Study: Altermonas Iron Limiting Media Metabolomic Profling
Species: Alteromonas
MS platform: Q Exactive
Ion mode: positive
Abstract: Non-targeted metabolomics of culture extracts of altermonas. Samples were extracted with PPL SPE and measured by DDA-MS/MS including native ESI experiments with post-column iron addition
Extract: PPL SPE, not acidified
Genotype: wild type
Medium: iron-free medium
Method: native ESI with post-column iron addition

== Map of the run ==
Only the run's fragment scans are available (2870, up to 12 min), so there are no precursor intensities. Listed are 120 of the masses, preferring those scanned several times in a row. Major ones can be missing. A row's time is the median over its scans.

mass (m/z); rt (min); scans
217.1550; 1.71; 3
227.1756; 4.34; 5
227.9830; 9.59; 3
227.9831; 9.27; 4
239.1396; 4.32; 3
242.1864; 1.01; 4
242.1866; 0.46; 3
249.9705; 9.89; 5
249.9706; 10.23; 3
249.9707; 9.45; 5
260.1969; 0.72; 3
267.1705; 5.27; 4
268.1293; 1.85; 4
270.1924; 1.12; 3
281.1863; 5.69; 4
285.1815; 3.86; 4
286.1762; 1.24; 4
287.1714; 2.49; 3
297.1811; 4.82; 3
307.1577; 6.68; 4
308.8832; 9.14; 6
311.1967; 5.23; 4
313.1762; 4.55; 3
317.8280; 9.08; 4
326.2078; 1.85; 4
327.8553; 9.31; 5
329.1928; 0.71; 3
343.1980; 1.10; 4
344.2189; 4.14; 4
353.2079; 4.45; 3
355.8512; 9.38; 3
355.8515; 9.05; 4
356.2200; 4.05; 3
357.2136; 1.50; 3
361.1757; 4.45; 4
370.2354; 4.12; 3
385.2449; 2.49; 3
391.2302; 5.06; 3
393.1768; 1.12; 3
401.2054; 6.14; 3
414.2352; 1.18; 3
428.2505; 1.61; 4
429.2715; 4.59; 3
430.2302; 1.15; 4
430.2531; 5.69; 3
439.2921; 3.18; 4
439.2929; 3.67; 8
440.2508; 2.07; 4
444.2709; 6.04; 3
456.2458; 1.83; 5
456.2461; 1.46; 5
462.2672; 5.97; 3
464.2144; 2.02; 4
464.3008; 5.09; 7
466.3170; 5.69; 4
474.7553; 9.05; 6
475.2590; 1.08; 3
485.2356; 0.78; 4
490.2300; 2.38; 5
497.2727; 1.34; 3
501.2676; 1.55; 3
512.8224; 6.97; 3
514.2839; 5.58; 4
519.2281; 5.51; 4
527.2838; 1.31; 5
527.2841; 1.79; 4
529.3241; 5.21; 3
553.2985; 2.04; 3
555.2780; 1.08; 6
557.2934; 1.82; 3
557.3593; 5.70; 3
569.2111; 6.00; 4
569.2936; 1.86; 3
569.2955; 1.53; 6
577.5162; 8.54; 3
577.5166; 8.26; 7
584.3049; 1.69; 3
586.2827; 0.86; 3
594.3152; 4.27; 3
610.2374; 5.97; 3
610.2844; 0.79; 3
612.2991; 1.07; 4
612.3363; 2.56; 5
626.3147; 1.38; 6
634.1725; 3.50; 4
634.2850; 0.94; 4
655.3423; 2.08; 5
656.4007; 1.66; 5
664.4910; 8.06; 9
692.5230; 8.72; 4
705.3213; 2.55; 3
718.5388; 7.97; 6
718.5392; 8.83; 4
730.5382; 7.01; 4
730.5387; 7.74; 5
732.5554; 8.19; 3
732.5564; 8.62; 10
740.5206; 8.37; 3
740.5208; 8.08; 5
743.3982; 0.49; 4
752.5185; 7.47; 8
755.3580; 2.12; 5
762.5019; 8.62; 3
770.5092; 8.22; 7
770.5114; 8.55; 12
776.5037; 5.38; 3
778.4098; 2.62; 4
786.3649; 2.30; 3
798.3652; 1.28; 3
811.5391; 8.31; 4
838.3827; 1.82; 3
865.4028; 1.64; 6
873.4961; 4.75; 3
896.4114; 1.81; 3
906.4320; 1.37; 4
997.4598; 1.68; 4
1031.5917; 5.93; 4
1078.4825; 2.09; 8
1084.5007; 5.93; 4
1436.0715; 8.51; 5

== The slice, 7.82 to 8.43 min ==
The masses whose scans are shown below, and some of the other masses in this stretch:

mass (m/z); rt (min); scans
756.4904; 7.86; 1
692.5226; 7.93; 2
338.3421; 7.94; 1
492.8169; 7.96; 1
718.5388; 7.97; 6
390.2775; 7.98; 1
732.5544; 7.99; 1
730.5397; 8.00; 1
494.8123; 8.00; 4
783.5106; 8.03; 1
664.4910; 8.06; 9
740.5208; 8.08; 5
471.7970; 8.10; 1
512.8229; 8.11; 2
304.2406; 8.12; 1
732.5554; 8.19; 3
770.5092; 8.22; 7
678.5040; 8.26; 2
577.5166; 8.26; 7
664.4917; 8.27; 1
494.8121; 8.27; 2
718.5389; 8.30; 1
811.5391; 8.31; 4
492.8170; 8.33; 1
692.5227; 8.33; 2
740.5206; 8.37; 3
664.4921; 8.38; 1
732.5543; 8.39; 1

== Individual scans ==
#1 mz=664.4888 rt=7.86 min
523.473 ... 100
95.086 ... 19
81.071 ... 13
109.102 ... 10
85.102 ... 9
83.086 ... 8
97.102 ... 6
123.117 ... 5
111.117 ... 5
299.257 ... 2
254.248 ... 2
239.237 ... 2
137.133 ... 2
[M+H]+ of PE 30:0, C35H70NO8P (rule-based lipid annotation).
Peak formulas, by exact mass: 81.071: C6H9+; 83.086: C6H11+; 85.102: C6H13+; 95.086: C7H11+; 97.102: C7H13+; 109.102: C8H13+; 111.117: C8H15+; 123.117: C9H15+; 523.473: C33H63O4+ (C2H8NO4P lost)

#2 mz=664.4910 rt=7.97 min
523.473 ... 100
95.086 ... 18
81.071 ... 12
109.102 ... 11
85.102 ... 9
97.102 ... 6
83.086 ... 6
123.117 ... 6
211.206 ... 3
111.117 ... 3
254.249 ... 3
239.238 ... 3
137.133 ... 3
[M+H]+ of PE 30:0, C35H70NO8P (rule-based lipid annotation). Sum composition; the individual chains are not resolved.
Peak formulas, by exact mass: 81.071: C6H9+; 83.086: C6H11+; 85.102: C6H13+; 95.086: C7H11+; 97.102: C7H13+; 109.102: C8H13+; 123.117: C9H15+; 523.473: C33H63O4+ (C2H8NO4P lost)

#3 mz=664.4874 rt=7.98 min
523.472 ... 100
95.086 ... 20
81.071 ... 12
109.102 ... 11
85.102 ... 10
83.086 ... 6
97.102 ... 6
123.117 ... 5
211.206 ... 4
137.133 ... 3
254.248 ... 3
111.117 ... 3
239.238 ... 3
Ion formula C35H71NO8P+; adduct and structure open. Estimated probability 1.00. Likely class: Glycerophospholipids.
Peak formulas, by exact mass: 81.071: C6H9+; 83.086: C6H11+; 85.102: C6H13+; 95.086: C7H11+; 97.102: C7H13+; 109.102: C8H13+; 123.117: C9H15+; 523.472: C33H63O4+ (C2H8NO4P lost)

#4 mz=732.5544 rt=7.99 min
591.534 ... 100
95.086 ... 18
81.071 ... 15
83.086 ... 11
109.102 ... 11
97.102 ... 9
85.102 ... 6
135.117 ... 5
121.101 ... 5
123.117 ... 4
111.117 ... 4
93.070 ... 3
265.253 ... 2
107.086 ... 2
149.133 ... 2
Level 3: PE 35:1 | C40H78NO8P | [M+H]+.
Peak formulas, by exact mass: 81.071: C6H9+; 83.086: C6H11+; 85.102: C6H13+; 95.086: C7H11+; 97.102: C7H13+; 109.102: C8H13+; 111.117: C8H15+; 121.101: C9H13+; 123.117: C9H15+; 135.117: C10H15+; 591.534: C38H71O4+ (C2H8NO4P lost)

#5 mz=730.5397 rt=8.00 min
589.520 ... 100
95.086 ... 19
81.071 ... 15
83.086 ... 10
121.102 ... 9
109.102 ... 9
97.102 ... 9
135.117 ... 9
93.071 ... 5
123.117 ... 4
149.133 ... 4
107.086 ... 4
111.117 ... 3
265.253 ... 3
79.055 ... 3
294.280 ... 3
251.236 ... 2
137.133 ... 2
phosphatidylethanolamine; PE 35:2; C40H76NO8P; [M+H]+.
Peak formulas, by exact mass: 81.071: C6H9+; 83.086: C6H11+; 93.071: C7H9+; 95.086: C7H11+; 97.102: C7H13+; 109.102: C8H13+; 121.102: C9H13+; 123.117: C9H15+; 135.117: C10H15+; 589.520: C38H69O4+ (C2H8NO4P lost)

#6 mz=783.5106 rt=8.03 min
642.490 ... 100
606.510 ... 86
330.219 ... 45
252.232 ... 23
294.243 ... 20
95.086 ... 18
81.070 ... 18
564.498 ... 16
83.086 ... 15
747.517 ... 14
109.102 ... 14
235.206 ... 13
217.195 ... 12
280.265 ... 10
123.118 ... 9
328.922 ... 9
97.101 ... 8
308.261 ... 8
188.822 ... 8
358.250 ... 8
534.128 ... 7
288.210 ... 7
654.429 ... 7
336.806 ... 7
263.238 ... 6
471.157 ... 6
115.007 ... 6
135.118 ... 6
Losses from the precursor: C2H8NO4P to 642.490. By mass alone: 135.118 C10H15+, 123.118 C9H15+, 109.102 C8H13+, 97.101 C7H13+, 95.086 C7H11+, 83.086 C6H11+, 81.070 C6H9+. No formula scored well. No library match.

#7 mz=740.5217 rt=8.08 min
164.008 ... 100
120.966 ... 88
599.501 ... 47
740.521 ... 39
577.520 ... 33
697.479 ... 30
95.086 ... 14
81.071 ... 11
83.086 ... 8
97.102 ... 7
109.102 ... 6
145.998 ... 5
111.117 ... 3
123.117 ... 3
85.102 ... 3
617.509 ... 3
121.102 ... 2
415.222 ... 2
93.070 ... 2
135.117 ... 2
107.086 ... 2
Ion C39H76NNaO8P+, likely [M+Na]+ of C39H76NO8P; structure open. Estimated probability 0.91. Likely class: Glycerophospholipids.
Peak formulas, by exact mass: 81.071: C6H9+; 83.086: C6H11+; 95.086: C7H11+; 97.102: C7H13+; 109.102: C8H13+; 145.998: C2H6NNaO3P+; 164.008: C2H8NNaO4P+; 599.501: C37H68NaO4+ (C2H8NO4P lost); 697.479: C37H71NaO8P+ (C2H5N lost); 740.521: C39H76NNaO8P+ precursor

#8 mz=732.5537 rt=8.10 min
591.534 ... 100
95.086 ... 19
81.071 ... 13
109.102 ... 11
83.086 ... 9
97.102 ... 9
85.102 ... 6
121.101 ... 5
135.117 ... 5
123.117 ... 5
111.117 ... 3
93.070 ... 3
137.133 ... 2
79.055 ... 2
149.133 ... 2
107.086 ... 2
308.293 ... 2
phosphatidylethanolamine; PE 35:1; C40H78NO8P; [M+H]+.
Peak formulas, by exact mass: 81.071: C6H9+; 83.086: C6H11+; 85.102: C6H13+; 95.086: C7H11+; 97.102: C7H13+; 109.102: C8H13+; 121.101: C9H13+; 123.117: C9H15+; 135.117: C10H15+; 591.534: C38H71O4+ (C2H8NO4P lost)

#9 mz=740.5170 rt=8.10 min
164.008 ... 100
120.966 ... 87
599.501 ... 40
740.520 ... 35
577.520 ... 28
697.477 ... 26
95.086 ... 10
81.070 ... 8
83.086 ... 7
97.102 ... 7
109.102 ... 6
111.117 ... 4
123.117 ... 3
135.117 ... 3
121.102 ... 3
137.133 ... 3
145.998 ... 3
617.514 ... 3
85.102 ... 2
Ion C39H76NNaO8P+, likely [M+Na]+ of C39H76NO8P; structure open. Estimated probability 0.92. Likely class: Glycerophospholipids.
Peak formulas, by exact mass: 81.070: C6H9+; 83.086: C6H11+; 95.086: C7H11+; 97.102: C7H13+; 109.102: C8H13+; 164.008: C2H8NNaO4P+; 577.520: C37H69O4+ (C2H7NNaO4P lost); 599.501: C37H68NaO4+ (C2H8NO4P lost); 697.477: C37H71NaO8P+ (C2H5N lost); 740.520: C39H76NNaO8P+ precursor

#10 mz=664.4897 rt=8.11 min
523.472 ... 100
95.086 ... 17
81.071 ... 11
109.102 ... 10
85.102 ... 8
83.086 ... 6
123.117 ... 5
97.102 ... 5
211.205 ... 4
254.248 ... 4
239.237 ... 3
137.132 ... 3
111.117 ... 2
Fragments are those of a phosphatidylethanolamine. Mass fits PE 30:0, C35H70NO8P, as [M+H]+.
Peak formulas, by exact mass: 81.071: C6H9+; 83.086: C6H11+; 85.102: C6H13+; 95.086: C7H11+; 97.102: C7H13+; 109.102: C8H13+; 123.117: C9H15+; 211.205: C14H27O+; 523.472: C33H63O4+ (C2H8NO4P lost)

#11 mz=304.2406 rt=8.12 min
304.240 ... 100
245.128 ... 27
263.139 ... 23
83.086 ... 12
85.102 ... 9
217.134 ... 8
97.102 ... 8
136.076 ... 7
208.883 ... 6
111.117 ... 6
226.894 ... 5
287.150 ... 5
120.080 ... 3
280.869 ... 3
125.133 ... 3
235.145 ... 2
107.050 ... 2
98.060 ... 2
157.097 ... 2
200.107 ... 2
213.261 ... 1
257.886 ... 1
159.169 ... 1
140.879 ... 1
By mass alone: 125.133 C9H17+, 111.117 C8H15+, 107.050 C7H7O+, 98.060 C5H8NO+, 97.102 C7H13+, 85.102 C6H13+, 83.086 C6H11+. No formula scored well. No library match.

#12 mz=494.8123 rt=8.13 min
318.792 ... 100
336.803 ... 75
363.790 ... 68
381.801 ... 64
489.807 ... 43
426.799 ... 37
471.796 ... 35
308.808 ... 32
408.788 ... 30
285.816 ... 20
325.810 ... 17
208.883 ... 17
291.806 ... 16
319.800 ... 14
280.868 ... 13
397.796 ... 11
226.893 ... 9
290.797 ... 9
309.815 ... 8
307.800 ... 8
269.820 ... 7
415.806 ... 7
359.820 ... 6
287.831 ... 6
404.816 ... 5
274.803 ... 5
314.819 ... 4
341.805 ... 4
Likely inorganic or metal-containing ion. Estimated probability 0.80.

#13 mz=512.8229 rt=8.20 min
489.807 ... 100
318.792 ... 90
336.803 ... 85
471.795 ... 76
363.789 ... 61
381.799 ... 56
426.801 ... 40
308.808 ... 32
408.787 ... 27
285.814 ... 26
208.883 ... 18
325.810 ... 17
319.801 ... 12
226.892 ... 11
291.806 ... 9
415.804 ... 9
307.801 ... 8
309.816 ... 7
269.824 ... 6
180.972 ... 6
Likely inorganic or metal-containing ion. Estimated probability 0.80.

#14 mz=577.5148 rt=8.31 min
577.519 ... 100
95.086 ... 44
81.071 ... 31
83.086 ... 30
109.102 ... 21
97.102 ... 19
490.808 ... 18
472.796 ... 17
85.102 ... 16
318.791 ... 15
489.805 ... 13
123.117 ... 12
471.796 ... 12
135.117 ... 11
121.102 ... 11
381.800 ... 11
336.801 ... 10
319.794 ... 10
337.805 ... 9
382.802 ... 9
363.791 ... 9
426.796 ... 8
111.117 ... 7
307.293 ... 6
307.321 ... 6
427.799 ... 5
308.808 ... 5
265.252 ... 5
Ion C35H70NaO4+, likely [M+Na]+ of C35H70O4; structure open. Estimated probability 0.81. Likely class: Glycerolipids.
Peak formulas, by exact mass: 81.071: C6H9+; 83.086: C6H11+; 85.102: C6H13+; 95.086: C7H11+; 97.102: C7H13+; 109.102: C8H13+; 111.117: C8H15+; 121.102: C9H13+; 123.117: C9H15+; 135.117: C10H15+; 265.252: C18H33O+; 577.519: C35H70NaO4+ precursor

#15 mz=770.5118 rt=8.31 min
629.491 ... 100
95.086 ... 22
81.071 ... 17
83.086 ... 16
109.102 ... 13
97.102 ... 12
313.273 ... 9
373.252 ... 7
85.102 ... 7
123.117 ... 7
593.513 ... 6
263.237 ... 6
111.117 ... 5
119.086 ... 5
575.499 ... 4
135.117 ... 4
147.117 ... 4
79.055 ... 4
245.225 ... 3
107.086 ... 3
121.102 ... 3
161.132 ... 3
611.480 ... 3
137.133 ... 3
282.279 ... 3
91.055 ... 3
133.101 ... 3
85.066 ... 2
This mass peaks at the same time as that of scan 8, and together they fit one molecule, C40H78NO8P, as [M+H]+ there and [M+K]+ here. Going by this scan only: Losses from the precursor: C2H8NO4P to 629.491. By mass alone: 123.117 C9H15+, 111.117 C8H15+, 109.102 C8H13+, 97.102 C7H13+, 95.086 C7H11+, 85.102 C6H13+, 83.086 C6H11+, 81.071 C6H9+. No formula scored well. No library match.

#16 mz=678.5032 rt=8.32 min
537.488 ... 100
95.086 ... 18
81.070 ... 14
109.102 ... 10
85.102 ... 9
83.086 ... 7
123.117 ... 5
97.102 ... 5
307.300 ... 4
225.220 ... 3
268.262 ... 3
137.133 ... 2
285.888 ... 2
By mass alone: 123.117 C9H15+, 109.102 C8H13+, 95.086 C7H11+, 85.102 C6H13+, 83.086 C6H11+, 81.070 C6H9+. No formula scored well. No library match.

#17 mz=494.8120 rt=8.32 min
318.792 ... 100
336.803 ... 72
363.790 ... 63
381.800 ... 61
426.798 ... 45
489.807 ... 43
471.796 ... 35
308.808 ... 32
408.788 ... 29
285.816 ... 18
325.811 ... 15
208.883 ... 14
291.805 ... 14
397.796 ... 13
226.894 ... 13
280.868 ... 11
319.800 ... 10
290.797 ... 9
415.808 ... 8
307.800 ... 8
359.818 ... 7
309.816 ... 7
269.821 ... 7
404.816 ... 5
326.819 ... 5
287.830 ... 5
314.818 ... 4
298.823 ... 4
Likely inorganic or metal-containing ion. Estimated probability 0.80.

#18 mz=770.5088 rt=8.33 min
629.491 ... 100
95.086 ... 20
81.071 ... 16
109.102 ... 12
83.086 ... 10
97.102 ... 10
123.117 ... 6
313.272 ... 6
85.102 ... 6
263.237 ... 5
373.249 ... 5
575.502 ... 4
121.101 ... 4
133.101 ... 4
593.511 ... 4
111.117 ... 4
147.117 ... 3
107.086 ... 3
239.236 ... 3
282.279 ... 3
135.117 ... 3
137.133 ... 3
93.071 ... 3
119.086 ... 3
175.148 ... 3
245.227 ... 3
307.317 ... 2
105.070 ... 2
This mass peaks at the same time as that of scan 8, and together they fit one molecule, C40H78NO8P, as [M+H]+ there and [M+K]+ here. Probably PE 35:1, C40H78NO8P, as [M+K]+. This ion alone may not settle the call. Estimated probability 0.75.
Peak formulas, by exact mass: 81.071: C6H9+; 83.086: C6H11+; 85.102: C6H13+; 95.086: C7H11+; 97.102: C7H13+; 109.102: C8H13+; 121.101: C9H13+; 123.117: C9H15+; 263.237: C18H31O+; 575.502: C37H67O4+

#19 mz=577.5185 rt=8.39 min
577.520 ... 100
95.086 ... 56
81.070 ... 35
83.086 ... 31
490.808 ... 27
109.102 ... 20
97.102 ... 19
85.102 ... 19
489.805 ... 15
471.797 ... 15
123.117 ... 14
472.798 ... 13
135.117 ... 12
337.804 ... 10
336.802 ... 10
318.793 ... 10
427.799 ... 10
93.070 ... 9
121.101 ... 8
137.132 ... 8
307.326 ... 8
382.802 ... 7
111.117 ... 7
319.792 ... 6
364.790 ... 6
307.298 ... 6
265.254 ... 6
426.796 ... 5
Ion C35H70NaO4+, likely [M+Na]+ of C35H70O4; structure open. Estimated probability 0.81. Likely class: Glycerolipids.
Peak formulas, by exact mass: 81.070: C6H9+; 83.086: C6H11+; 85.102: C6H13+; 93.070: C7H9+; 95.086: C7H11+; 97.102: C7H13+; 109.102: C8H13+; 111.117: C8H15+; 121.101: C9H13+; 123.117: C9H15+; 135.117: C10H15+; 137.132: C10H17+; 307.298: C19H40NaO+; 577.520: C35H70NaO4+ precursor

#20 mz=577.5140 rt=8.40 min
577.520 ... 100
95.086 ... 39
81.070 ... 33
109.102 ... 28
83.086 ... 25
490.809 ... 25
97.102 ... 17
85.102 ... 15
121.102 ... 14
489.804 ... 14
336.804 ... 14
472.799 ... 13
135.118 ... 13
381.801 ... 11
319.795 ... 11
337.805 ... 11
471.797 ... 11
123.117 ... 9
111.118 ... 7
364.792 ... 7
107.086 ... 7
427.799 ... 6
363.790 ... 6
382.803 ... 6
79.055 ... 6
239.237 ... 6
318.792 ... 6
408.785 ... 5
Ion C35H70NaO4+, likely [M+Na]+ of C35H70O4; structure open. Estimated probability 0.81. Likely class: Glycerolipids.
Peak formulas, by exact mass: 79.055: C6H7+; 81.070: C6H9+; 83.086: C6H11+; 85.102: C6H13+; 95.086: C7H11+; 97.102: C7H13+; 107.086: C8H11+; 109.102: C8H13+; 111.118: C8H15+; 121.102: C9H13+; 123.117: C9H15+; 135.118: C10H15+; 239.237: C16H31O+; 577.520: C35H70NaO4+ precursor

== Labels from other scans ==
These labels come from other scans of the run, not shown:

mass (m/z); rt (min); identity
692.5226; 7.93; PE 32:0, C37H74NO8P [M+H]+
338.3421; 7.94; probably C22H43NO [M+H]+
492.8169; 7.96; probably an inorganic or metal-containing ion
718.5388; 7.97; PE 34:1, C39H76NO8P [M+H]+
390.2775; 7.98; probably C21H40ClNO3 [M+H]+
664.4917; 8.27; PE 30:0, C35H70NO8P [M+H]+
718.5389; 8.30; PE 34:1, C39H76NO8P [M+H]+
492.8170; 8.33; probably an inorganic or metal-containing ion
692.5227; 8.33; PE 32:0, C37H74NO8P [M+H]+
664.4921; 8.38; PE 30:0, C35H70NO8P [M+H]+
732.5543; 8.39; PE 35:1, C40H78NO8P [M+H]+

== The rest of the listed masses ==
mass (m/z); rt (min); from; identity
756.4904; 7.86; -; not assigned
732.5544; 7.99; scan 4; PE 35:1, C40H78NO8P [M+H]+
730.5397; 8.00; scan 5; PE 35:2, C40H76NO8P [M+H]+
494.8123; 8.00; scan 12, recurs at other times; probably an inorganic or metal-containing ion (perhaps background, or a peak's tail)
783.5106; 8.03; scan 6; not assigned
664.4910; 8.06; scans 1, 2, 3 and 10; PE 30:0, C35H70NO8P [M+H]+
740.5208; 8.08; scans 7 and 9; probably C39H76NO8P [M+Na]+
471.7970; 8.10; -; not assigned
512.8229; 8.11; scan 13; probably an inorganic or metal-containing ion
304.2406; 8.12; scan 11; not assigned
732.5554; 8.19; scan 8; PE 35:1, C40H78NO8P [M+H]+
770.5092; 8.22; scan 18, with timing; probably [M+K]+ of the molecule that gives 732.5554 (PE 35:1)
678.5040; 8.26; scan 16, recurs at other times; not assigned (perhaps background, or a peak's tail)
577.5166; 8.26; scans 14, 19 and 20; probably C35H70O4 [M+Na]+
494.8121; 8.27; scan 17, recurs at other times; probably an inorganic or metal-containing ion (perhaps background, or a peak's tail)
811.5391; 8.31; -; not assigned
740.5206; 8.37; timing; probably [M+Na]+ of the molecule that gives 718.5389 (PE 34:1)

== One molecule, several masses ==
- At 8.19 min, 2 masses probably come from one molecule, PE 35:1 (C40H78NO8P): 732.5554 [M+H]+ and 770.5092 [M+K]+.
- At 8.30 min, 2 masses probably come from one molecule, PE 34:1 (C39H76NO8P): 718.5389 [M+H]+ and 740.5206 [M+Na]+.